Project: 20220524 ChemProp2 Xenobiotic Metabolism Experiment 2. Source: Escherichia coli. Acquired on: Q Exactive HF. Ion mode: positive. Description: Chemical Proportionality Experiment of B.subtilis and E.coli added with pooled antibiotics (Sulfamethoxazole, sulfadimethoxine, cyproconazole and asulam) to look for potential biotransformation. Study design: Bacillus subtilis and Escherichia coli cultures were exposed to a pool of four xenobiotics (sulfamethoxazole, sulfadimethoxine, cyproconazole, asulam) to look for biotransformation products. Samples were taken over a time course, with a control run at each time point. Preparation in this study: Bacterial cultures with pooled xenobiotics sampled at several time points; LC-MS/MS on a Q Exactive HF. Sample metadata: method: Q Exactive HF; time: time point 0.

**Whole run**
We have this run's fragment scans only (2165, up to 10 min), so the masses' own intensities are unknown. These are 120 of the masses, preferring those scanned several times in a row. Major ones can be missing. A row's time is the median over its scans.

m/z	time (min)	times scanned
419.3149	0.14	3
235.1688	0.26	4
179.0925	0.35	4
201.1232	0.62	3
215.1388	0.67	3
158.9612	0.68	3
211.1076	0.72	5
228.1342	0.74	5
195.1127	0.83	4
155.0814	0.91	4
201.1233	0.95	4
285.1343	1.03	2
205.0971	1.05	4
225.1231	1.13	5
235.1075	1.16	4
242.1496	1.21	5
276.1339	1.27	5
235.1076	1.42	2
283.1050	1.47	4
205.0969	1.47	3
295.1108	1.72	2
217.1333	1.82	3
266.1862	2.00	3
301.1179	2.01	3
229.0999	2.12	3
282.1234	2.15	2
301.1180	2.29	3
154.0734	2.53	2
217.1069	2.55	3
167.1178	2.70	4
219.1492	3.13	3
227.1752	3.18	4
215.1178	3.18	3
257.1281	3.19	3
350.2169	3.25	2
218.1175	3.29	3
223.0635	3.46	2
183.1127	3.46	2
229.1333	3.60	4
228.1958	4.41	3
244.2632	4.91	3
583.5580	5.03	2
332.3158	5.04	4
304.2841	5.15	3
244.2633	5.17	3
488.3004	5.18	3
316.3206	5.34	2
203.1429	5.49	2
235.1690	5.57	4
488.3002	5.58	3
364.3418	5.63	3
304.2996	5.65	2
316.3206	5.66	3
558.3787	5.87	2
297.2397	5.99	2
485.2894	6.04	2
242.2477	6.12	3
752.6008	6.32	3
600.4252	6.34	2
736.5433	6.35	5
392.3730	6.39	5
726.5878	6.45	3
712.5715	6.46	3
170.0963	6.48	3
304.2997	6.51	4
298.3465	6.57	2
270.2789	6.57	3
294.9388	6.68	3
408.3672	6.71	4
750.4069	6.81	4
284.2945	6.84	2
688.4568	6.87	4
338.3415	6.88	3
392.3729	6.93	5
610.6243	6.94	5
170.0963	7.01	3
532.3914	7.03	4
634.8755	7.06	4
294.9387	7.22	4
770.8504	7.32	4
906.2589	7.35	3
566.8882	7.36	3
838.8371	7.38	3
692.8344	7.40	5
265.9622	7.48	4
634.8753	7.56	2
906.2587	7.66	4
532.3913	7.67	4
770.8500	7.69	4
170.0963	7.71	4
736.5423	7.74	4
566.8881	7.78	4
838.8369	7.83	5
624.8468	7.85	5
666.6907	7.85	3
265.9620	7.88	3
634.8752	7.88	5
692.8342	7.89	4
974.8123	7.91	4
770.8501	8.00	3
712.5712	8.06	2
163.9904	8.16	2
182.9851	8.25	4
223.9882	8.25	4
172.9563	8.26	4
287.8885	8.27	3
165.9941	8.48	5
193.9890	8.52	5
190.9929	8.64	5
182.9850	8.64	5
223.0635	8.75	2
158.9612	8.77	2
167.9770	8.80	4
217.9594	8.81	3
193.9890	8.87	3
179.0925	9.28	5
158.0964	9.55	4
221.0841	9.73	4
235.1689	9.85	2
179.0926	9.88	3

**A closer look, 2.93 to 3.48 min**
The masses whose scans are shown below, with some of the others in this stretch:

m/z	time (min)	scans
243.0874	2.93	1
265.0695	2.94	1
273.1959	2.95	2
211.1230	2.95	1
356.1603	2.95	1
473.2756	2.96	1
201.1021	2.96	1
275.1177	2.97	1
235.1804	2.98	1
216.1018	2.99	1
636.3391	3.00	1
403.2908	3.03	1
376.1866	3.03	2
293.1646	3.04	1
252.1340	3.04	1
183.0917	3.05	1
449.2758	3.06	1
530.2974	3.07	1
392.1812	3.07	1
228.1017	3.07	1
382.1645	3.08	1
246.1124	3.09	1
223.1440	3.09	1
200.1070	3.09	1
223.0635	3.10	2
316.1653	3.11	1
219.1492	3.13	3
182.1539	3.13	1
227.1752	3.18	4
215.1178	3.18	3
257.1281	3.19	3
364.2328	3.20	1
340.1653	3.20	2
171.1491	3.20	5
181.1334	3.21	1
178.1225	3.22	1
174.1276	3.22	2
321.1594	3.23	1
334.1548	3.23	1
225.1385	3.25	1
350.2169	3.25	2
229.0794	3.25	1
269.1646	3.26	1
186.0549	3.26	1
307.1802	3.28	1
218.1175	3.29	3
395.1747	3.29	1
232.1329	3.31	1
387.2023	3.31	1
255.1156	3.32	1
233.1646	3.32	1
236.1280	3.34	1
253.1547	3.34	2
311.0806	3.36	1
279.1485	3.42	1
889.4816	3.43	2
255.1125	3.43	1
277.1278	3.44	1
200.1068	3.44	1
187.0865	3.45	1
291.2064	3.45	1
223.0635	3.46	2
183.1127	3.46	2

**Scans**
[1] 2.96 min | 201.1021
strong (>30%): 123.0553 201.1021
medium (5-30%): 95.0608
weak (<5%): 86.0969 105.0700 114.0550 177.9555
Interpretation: Ion C12H13N2O+, likely [M+H]+ of C12H12N2O; structure open.
Peak formulas, by exact mass:
  m/z 201.1021 precursor
  m/z 123.0553 C6H7N2O+
  m/z 95.0608 C5H7N2+
Chance of each structure for C12H12N2O [M+H]+:
  3-benzyl-5-methyl-1H-pyrazin-2-one, Cc1c[nH]c(=O)c(Cc2ccccc2)n1, p=19%
  Cc1cnc(Cc2ccccc2)c(=O)[nH]1 (in silico), p=4%
  something else, p=77%

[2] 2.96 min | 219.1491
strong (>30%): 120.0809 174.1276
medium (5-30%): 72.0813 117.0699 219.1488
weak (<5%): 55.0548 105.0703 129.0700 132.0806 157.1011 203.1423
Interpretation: Composition C13H19N2O+; not identified further. Likely class: Carboxylic acids and derivatives.
Peak formulas, by exact mass:
  m/z 219.1488 precursor
  m/z 174.1276 C12H16N+
  m/z 157.1011 C12H13+
  m/z 129.0700 C10H9+
  m/z 120.0809 C8H10N+
  m/z 117.0699 C9H9+
  m/z 72.0813 C4H10N+

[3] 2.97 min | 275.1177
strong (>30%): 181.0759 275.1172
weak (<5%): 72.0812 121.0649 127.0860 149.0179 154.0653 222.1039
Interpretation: Ion C18H15N2O+, likely [M+H]+ of C18H14N2O; structure open.
Peak formulas, by exact mass:
  m/z 275.1172 precursor
  m/z 181.0759 C12H9N2+
Chance of each structure for C18H14N2O [M+H]+:
  Marinoquinoline D, Oc1ccc(Cc2nc3ccccc3c3cc[nH]c23)cc1, p=22%
  something else, p=78%

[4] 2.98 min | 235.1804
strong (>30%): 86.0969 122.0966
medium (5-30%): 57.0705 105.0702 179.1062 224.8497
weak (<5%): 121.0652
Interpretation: Ion C14H23N2O+, likely [M+H]+ of C14H22N2O; structure open. Likely class: Carboxylic acids and derivatives.
Peak formulas, by exact mass:
  m/z 122.0966 C8H12N+
  m/z 105.0702 C8H9+
  m/z 86.0969 C5H12N+
  m/z 57.0705 C4H9+

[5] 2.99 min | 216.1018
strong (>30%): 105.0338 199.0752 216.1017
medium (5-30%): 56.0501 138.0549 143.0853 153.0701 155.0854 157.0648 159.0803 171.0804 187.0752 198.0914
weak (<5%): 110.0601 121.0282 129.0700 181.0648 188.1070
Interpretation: Ion C13H14NO2+, likely [M+H]+ of C13H13NO2; structure open.
Peak formulas, by exact mass:
  m/z 216.1017 precursor
  m/z 199.0752 C13H11O2+
  m/z 198.0914 C13H12NO+
  m/z 187.0752 C12H11O2+
  m/z 171.0804 C12H11O+
  m/z 159.0803 C11H11O+
  m/z 157.0648 C11H9O+
  m/z 155.0854 C12H11+
  m/z 153.0701 C12H9+
  m/z 143.0853 C11H11+
  m/z 138.0549 C7H8NO2+
  m/z 121.0282 C7H5O2+
  m/z 105.0338 C7H5O+
  m/z 56.0501 C3H6N+

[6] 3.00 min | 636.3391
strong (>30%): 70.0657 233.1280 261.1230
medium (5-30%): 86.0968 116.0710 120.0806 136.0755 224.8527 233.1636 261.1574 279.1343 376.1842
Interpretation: Ion C34H46N5O7+, likely [M+H]+ of C34H45N5O7; structure open.
Peak formulas, by exact mass:
  m/z 279.1343 C14H19N2O4+
  m/z 261.1230 C14H17N2O3+
  m/z 233.1280 C13H17N2O2+
  m/z 136.0755 C8H10NO+
  m/z 120.0806 C8H10N+
  m/z 116.0710 C5H10NO2+
  m/z 86.0968 C5H12N+
  m/z 70.0657 C4H8N+
Chance of each structure for C34H45N5O7 [M+H]+:
  CCC(C)C(NC(=O)C(N)Cc1ccccc1)C(=O)N1CCCC1C(=O)NC(Cc1ccc(O)cc1)C(=O)N1CCCC1C(=O)O (in silico), p=7%
  CC(C)CC(NC(=O)C(N)Cc1ccccc1)C(=O)N1CCCC1C(=O)NC(Cc1ccc(O)cc1)C(=O)N1CCCC1C(=O)O (in silico), p=3%
  something else, p=90%

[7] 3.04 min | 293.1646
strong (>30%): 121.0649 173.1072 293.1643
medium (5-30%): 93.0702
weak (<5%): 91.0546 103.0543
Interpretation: Composition C19H21N2O+; not identified further.
Peak formulas, by exact mass:
  m/z 293.1643 precursor
  m/z 173.1072 C11H13N2+
  m/z 121.0649 C8H9O+
  m/z 93.0702 C7H9+

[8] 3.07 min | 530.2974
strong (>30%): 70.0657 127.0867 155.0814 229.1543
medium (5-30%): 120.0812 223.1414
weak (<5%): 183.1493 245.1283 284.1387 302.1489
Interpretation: Composition C27H40N5O6+; not identified further.
Peak formulas, by exact mass:
  m/z 284.1387 C16H18N3O2+
  m/z 229.1543 C11H21N2O3+
  m/z 155.0814 C7H11N2O2+
  m/z 127.0867 C6H11N2O+
  m/z 120.0812 C8H10N+
  m/z 70.0657 C4H8N+

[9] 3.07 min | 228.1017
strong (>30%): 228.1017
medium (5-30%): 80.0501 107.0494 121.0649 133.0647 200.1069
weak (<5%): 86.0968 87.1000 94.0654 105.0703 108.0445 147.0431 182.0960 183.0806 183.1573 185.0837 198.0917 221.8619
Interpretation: Composition C14H14NO2+; not identified further.
Peak formulas, by exact mass:
  m/z 228.1017 precursor
  m/z 200.1069 C13H14NO+
  m/z 198.0917 C13H12NO+
  m/z 183.0806 C13H11O+
  m/z 182.0960 C13H12N+
  m/z 147.0431 C9H7O2+
  m/z 133.0647 C9H9O+
  m/z 121.0649 C8H9O+
  m/z 108.0445 C6H6NO+
  m/z 107.0494 C7H7O+
  m/z 105.0703 C8H9+
  m/z 94.0654 C6H8N+
  m/z 80.0501 C5H6N+

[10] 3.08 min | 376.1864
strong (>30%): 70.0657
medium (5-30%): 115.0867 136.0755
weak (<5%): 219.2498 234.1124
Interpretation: Ion C19H26N3O5+, likely [M+H]+ of C19H25N3O5; structure open.
Peak formulas, by exact mass:
  m/z 136.0755 C8H10NO+
  m/z 115.0867 C5H11N2O+
  m/z 70.0657 C4H8N+
Chance of each structure for C19H25N3O5 [M+H]+:
  CC(C)C(=O)C(=O)NC(Cc1ccc(O)cc1)C(=O)N1CCCC1C(N)=O (in silico), p=14%
  something else, p=86%

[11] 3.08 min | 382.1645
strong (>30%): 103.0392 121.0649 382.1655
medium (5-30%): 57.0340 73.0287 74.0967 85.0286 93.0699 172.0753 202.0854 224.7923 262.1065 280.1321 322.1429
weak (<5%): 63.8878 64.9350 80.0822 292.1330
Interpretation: Composition C22H24NO5+; not identified further.
Peak formulas, by exact mass:
  m/z 382.1655 precursor
  m/z 322.1429 C20H20NO3+
  m/z 292.1330 C19H18NO2+
  m/z 262.1065 C14H16NO4+
  m/z 202.0854 C12H12NO2+
  m/z 172.0753 C11H10NO+
  m/z 121.0649 C8H9O+
  m/z 103.0392 C4H7O3+
  m/z 93.0699 C7H9+
  m/z 85.0286 C4H5O2+
  m/z 74.0967 C4H12N+
  m/z 73.0287 C3H5O2+
  m/z 57.0340 C3H5O+

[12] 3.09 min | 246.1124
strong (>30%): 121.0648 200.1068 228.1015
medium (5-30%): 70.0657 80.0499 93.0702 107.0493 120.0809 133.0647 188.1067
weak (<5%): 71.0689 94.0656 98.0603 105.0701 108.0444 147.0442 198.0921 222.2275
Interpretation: Composition C14H16NO3+; not identified further.
Peak formulas, by exact mass:
  m/z 228.1015 C14H14NO2+
  m/z 200.1068 C13H14NO+
  m/z 188.1067 C12H14NO+
  m/z 133.0647 C9H9O+
  m/z 121.0648 C8H9O+
  m/z 120.0809 C8H10N+
  m/z 107.0493 C7H7O+
  m/z 93.0702 C7H9+
  m/z 80.0499 C5H6N+
  m/z 70.0657 C4H8N+

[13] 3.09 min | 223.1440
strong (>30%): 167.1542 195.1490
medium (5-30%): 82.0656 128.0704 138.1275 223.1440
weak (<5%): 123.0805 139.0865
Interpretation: Composition C12H19N2O2+; not identified further.
Peak formulas, by exact mass:
  m/z 223.1440 precursor
  m/z 195.1490 C11H19N2O+
  m/z 167.1542 C10H19N2+
  m/z 139.0865 C7H11N2O+
  m/z 138.1275 C9H16N+
  m/z 128.0704 C6H10NO2+
  m/z 82.0656 C5H8N+

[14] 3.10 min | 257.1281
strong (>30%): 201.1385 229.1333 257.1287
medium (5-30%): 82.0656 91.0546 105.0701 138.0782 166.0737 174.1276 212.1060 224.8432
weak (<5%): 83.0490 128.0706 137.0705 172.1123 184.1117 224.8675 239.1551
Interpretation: Composition C15H17N2O2+; not identified further.
Peak formulas, by exact mass:
  m/z 257.1287 precursor
  m/z 229.1333 C14H17N2O+
  m/z 201.1385 C13H17N2+
  m/z 174.1276 C12H16N+
  m/z 172.1123 C12H14N+
  m/z 166.0737 C8H10N2O2+•
  m/z 138.0782 C7H10N2O+•
  m/z 137.0705 C7H9N2O+
  m/z 105.0701 C8H9+
  m/z 91.0546 C7H7+
  m/z 82.0656 C5H8N+

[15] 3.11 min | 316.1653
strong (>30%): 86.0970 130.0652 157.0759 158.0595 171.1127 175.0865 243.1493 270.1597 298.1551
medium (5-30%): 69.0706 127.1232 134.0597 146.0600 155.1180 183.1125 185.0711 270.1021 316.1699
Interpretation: Level 2: C17H21N3O3 | [M+H]+ | C1(=O)C(CC(C)C)NC(=O)C2CC3(O)c4ccccc4NC3N12 Isomers are not excluded.
Peak formulas, by exact mass:
  m/z 298.1551 C17H20N3O2+
  m/z 270.1597 C16H20N3O+
  m/z 243.1493 C15H19N2O+
  m/z 185.0711 C11H9N2O+
  m/z 183.1125 C9H15N2O2+
  m/z 175.0865 C10H11N2O+
  m/z 171.1127 C8H15N2O2+
  m/z 158.0595 C10H8NO+
  m/z 157.0759 C10H9N2+
  m/z 155.1180 C8H15N2O+
  m/z 146.0600 C9H8NO+
  m/z 134.0597 C8H8NO+
  m/z 130.0652 C9H8N+
  m/z 127.1232 C7H15N2+
  m/z 86.0970 C5H12N+

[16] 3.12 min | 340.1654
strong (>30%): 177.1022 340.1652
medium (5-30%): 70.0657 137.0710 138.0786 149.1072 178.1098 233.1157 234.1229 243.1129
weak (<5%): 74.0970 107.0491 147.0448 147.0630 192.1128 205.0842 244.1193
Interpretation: Composition C19H22N3O3+; not identified further. Likely class: Carboxylic acids and derivatives.
Peak formulas, by exact mass:
  m/z 340.1652 precursor
  m/z 243.1129 C14H15N2O2+
  m/z 234.1229 C12H16N3O2+
  m/z 233.1157 C12H15N3O2+•
  m/z 177.1022 C10H13N2O+
  m/z 149.1072 C9H13N2+
  m/z 138.0786 C7H10N2O+•
  m/z 137.0710 C7H9N2O+
  m/z 107.0491 C7H7O+
  m/z 70.0657 C4H8N+

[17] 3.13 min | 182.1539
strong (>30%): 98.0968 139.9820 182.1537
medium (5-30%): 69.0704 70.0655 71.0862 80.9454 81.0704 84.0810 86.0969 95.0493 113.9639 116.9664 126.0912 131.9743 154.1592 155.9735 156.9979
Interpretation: Composition C11H20NO+; not identified further. May be an in-source fragment.
Peak formulas, by exact mass:
  m/z 182.1537 precursor
  m/z 154.1592 C10H20N+
  m/z 126.0912 C7H12NO+
  m/z 98.0968 C6H12N+
  m/z 95.0493 C6H7O+
  m/z 86.0969 C5H12N+
  m/z 84.0810 C5H10N+
  m/z 81.0704 C6H9+
  m/z 71.0862 C5H11+
  m/z 70.0655 C4H8N+
  m/z 69.0704 C5H9+

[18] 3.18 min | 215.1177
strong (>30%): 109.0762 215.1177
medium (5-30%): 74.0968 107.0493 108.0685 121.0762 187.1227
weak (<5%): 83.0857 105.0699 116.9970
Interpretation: Ion C13H15N2O+, likely [M+H]+ of C13H14N2O; structure open.
Peak formulas, by exact mass:
  m/z 215.1177 precursor
  m/z 187.1227 C12H15N2+
  m/z 121.0762 C7H9N2+
  m/z 109.0762 C6H9N2+
  m/z 108.0685 C6H8N2+•
  m/z 107.0493 C7H7O+
  m/z 105.0699 C8H9+
  m/z 83.0857 C6H11+
Chance of each structure for C13H14N2O [M+H]+:
  2-[(4-aminoanilino)methyl]phenol, Nc1ccc(NCc2ccccc2O)cc1, p=21%
  4-[(4-aminoanilino)methyl]phenol, Nc1ccc(NCc2ccc(O)cc2)cc1, p=4%
  something else, p=75%

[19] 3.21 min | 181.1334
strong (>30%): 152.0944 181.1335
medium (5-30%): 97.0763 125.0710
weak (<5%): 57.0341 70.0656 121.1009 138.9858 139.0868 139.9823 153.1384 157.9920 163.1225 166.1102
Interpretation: Composition C10H17N2O+; not identified further.
Peak formulas, by exact mass:
  m/z 181.1335 precursor
  m/z 163.1225 C10H15N2+
  m/z 153.1384 C9H17N2+
  m/z 152.0944 C8H12N2O+•
  m/z 139.0868 C7H11N2O+
  m/z 125.0710 C6H9N2O+
  m/z 121.1009 C9H13+
  m/z 97.0763 C5H9N2+
  m/z 57.0341 C3H5O+

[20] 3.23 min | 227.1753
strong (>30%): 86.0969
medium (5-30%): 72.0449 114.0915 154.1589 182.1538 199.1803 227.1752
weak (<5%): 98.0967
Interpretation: Composition C12H23N2O2+; not identified further.
Peak formulas, by exact mass:
  m/z 227.1752 precursor
  m/z 199.1803 C11H23N2O+
  m/z 182.1538 C11H20NO+
  m/z 154.1589 C10H20N+
  m/z 114.0915 C6H12NO+
  m/z 86.0969 C5H12N+
  m/z 72.0449 C3H6NO+

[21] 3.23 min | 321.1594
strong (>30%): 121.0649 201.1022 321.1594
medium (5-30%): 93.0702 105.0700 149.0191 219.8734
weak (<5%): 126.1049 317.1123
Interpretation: Composition C20H21N2O2+; not identified further.
Peak formulas, by exact mass:
  m/z 321.1594 precursor
  m/z 201.1022 C12H13N2O+
  m/z 121.0649 C8H9O+
  m/z 105.0700 C8H9+
  m/z 93.0702 C7H9+

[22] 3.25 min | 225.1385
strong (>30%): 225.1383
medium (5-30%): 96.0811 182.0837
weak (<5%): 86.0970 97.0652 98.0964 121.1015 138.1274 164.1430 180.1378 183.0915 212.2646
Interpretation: Ion C15H17N2+, likely [M+H]+ of C15H16N2; structure open.
Peak formulas, by exact mass:
  m/z 225.1383 precursor
  m/z 183.0915 C12H11N2+
  m/z 182.0837 C12H10N2+•
  m/z 121.1015 C9H13+
  m/z 98.0964 C6H12N+
  m/z 96.0811 C6H10N+
  m/z 86.0970 C5H12N+
Chance of each structure for C15H16N2 [M+H]+:
  1-(2-methylpropyl)-9H-pyrido[3,4-b]indole, CC(C)Cc1nccc2c1[nH]c1ccccc12, p=34%
  1-butyl-9H-pyrido[3,4-b]indole, CCCCc1nccc2c1[nH]c1ccccc12, p=23%
  Marinoquinoline B, CC(C)Cc1nc2ccccc2c2cc[nH]c12, p=13%
  something else, p=30%

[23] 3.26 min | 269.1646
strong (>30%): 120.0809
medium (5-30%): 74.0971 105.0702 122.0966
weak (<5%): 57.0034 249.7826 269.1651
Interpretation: Ion C17H21N2O+, likely [M+H]+ of C17H20N2O; structure open.
Peak formulas, by exact mass:
  m/z 269.1651 precursor
  m/z 122.0966 C8H12N+
  m/z 120.0809 C8H10N+
  m/z 105.0702 C8H9+
  m/z 74.0971 C4H12N+
Chance of each structure for C17H20N2O [M+H]+:
  2-amino-3-phenyl-N-(2-phenylethyl)propanamide, NC(Cc1ccccc1)C(=O)NCCc1ccccc1 (in silico), p=14%
  something else, p=86%

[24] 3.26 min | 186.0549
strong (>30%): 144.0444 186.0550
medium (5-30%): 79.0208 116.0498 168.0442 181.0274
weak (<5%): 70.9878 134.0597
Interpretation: Composition C11H8NO2+; not identified further.
Peak formulas, by exact mass:
  m/z 186.0550 precursor
  m/z 168.0442 C11H6NO+
  m/z 144.0444 C9H6NO+
  m/z 116.0498 C8H6N+

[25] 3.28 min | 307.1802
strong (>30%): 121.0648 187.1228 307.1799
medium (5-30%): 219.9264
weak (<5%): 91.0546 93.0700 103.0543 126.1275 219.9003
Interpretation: Composition C20H23N2O+; not identified further.
Peak formulas, by exact mass:
  m/z 307.1799 precursor
  m/z 187.1228 C12H15N2+
  m/z 121.0648 C8H9O+
  m/z 93.0700 C7H9+
  m/z 91.0546 C7H7+

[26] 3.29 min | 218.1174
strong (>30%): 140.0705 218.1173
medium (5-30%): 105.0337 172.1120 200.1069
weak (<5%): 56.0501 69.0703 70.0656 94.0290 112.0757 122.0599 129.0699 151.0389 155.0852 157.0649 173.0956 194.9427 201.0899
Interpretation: Ion C13H16NO2+, likely [M+H]+ of C13H15NO2; structure open.
Peak formulas, by exact mass:
  m/z 218.1173 precursor
  m/z 200.1069 C13H14NO+
  m/z 173.0956 C12H13O+
  m/z 172.1120 C12H14N+
  m/z 157.0649 C11H9O+
  m/z 155.0852 C12H11+
  m/z 140.0705 C7H10NO2+
  m/z 129.0699 C10H9+
  m/z 122.0599 C7H8NO+
  m/z 112.0757 C6H10NO+
  m/z 105.0337 C7H5O+
  m/z 94.0290 C5H4NO+
  m/z 70.0656 C4H8N+
  m/z 69.0703 C5H9+
  m/z 56.0501 C3H6N+
Chance of each structure for C13H15NO2 [M+H]+:
  3-benzoylazepan-2-one, O=C1NCCCCC1C(=O)c1ccccc1, p=35%
  3-phenacylpiperidin-2-one, O=C(CC1CCCNC1=O)c1ccccc1 (in silico), p=4%
  something else, p=61%

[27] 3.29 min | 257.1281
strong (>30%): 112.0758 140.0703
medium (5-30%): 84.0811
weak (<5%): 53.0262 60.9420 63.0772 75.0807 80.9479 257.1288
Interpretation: Composition C15H17N2O2+; not identified further.
Peak formulas, by exact mass:
  m/z 257.1288 precursor
  m/z 140.0703 C7H10NO2+
  m/z 112.0758 C6H10NO+
  m/z 84.0811 C5H10N+

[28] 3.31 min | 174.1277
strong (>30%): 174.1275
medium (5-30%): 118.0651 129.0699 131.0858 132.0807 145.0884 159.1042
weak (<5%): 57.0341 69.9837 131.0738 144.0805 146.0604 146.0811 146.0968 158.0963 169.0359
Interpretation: Composition C12H16N+; not identified further. May be an in-source fragment.
Peak formulas, by exact mass:
  m/z 174.1275 precursor
  m/z 159.1042 C11H13N+•
  m/z 158.0963 C11H12N+
  m/z 146.0968 C10H12N+
  m/z 145.0884 C10H11N+•
  m/z 144.0805 C10H10N+
  m/z 132.0807 C9H10N+
  m/z 131.0858 C10H11+
  m/z 131.0738 C9H9N+•
  m/z 129.0699 C10H9+
  m/z 118.0651 C8H8N+

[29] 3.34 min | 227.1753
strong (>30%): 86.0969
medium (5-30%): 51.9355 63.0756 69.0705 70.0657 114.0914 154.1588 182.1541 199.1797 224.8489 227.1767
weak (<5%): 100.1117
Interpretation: Ion C12H23N2O2+, likely [M+H]+ of C12H22N2O2; structure open.
Peak formulas, by exact mass:
  m/z 227.1767 precursor
  m/z 199.1797 C11H23N2O+
  m/z 182.1541 C11H20NO+
  m/z 154.1588 C10H20N+
  m/z 114.0914 C6H12NO+
  m/z 100.1117 C6H14N+
  m/z 86.0969 C5H12N+
  m/z 70.0657 C4H8N+
  m/z 69.0705 C5H9+
Chance of each structure for C12H22N2O2 [M+H]+:
  Cyclo(L-leucyl-leucyl), CC(C)CC1NC(=O)C(CC(C)C)NC1=O, p=51%
  Cyclo-(Leu-Ile), CCC(C)C1N=C(O)C(CC(C)C)N=C1O, p=4%
  something else, p=45%

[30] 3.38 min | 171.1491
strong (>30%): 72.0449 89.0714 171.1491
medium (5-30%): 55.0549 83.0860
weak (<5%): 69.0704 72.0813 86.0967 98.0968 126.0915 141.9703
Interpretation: Ion C9H19N2O+, likely [M+H]+ of C9H18N2O; structure open.
Peak formulas, by exact mass:
  m/z 171.1491 precursor
  m/z 89.0714 C3H9N2O+
  m/z 86.0967 C5H12N+
  m/z 83.0860 C6H11+
  m/z 72.0449 C3H6NO+
  m/z 55.0549 C4H7+
Chance of each structure for C9H18N2O [M+H]+:
  3-Cyclohexyl-1,1-dimethylurea, CN(C)C(=O)NC1CCCCC1, p=38%
  something else, p=62%

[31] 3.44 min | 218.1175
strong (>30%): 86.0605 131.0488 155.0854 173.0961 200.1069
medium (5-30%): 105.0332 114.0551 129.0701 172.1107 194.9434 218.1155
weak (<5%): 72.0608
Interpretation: Ion C13H16NO2+, likely [M+H]+ of C13H15NO2; structure open.
Peak formulas, by exact mass:
  m/z 218.1155 precursor
  m/z 200.1069 C13H14NO+
  m/z 173.0961 C12H13O+
  m/z 155.0854 C12H11+
  m/z 131.0488 C9H7O+
  m/z 129.0701 C10H9+
  m/z 114.0551 C5H8NO2+
  m/z 105.0332 C7H5O+
  m/z 86.0605 C4H8NO+

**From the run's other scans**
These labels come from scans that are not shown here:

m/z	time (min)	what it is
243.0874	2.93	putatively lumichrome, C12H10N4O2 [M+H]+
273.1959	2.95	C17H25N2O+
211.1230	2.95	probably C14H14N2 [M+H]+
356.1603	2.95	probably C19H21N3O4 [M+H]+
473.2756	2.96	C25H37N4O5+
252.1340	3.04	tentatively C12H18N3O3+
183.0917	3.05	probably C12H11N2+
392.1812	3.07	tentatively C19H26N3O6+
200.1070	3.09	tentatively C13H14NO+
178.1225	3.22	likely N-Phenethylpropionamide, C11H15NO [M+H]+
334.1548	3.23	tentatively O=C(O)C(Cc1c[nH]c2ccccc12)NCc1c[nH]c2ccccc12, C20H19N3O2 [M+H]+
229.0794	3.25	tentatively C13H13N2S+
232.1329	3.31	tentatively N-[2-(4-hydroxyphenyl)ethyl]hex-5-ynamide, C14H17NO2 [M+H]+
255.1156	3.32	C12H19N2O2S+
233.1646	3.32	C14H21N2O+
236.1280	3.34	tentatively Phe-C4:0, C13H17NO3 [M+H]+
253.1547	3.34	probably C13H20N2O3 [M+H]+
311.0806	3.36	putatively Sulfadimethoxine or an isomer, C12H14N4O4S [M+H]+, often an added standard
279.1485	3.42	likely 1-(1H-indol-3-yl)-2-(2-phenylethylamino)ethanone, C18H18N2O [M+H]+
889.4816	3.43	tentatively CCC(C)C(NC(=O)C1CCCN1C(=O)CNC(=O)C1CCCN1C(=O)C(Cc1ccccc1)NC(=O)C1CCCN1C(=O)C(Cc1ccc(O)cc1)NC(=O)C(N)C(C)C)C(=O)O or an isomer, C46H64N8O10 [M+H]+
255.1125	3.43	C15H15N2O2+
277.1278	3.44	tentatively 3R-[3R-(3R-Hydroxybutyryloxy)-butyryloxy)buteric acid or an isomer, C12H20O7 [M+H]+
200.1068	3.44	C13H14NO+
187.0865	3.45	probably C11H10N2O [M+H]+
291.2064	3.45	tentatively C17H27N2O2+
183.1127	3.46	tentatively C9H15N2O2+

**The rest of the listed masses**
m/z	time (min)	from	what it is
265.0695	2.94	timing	probably [M+Na]+ of the molecule that gives 243.0874 (putatively lumichrome)
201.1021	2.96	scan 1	probably C12H12N2O [M+H]+
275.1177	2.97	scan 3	probably C18H14N2O [M+H]+
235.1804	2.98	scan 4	probably C14H22N2O [M+H]+
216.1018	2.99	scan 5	probably C13H13NO2 [M+H]+
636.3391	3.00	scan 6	probably C34H45N5O7 [M+H]+
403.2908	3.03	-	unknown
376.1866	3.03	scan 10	probably C19H25N3O5 [M+H]+
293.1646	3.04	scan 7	C19H21N2O+
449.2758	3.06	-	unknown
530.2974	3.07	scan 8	C27H40N5O6+
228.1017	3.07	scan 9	C14H14NO2+
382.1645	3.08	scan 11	C22H24NO5+
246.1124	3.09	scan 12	C14H16NO3+
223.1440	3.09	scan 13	C12H19N2O2+
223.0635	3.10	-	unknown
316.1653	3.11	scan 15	putatively CC(C)CC1NC(=O)C2CC3(O)c4ccccc4NC3N2C1=O or an isomer, C17H21N3O3 [M+H]+
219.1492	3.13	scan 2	C13H19N2O+
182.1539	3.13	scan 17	C11H20NO+
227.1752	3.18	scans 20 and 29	probably C12H22N2O2 [M+H]+
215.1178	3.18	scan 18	probably C13H14N2O [M+H]+
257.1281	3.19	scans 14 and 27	C15H17N2O2+
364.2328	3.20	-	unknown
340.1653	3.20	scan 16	C19H22N3O3+
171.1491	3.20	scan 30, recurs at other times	probably C9H18N2O [M+H]+ (perhaps background, or a peak's tail)
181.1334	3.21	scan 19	C10H17N2O+
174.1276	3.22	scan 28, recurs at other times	C12H16N+ (perhaps background, or a peak's tail)
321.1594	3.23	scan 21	C20H21N2O2+
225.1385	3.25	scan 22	probably C15H16N2 [M+H]+
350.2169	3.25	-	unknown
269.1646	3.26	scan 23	probably C17H20N2O [M+H]+
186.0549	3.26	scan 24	C11H8NO2+
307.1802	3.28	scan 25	C20H23N2O+
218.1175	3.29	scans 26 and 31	probably C13H15NO2 [M+H]+
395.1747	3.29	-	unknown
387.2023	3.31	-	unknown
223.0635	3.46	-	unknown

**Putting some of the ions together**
- At 2.93 min, 2 masses probably come from one molecule, putatively lumichrome (C12H10N4O2): 243.0874 [M+H]+ and 265.0695 [M+Na]+.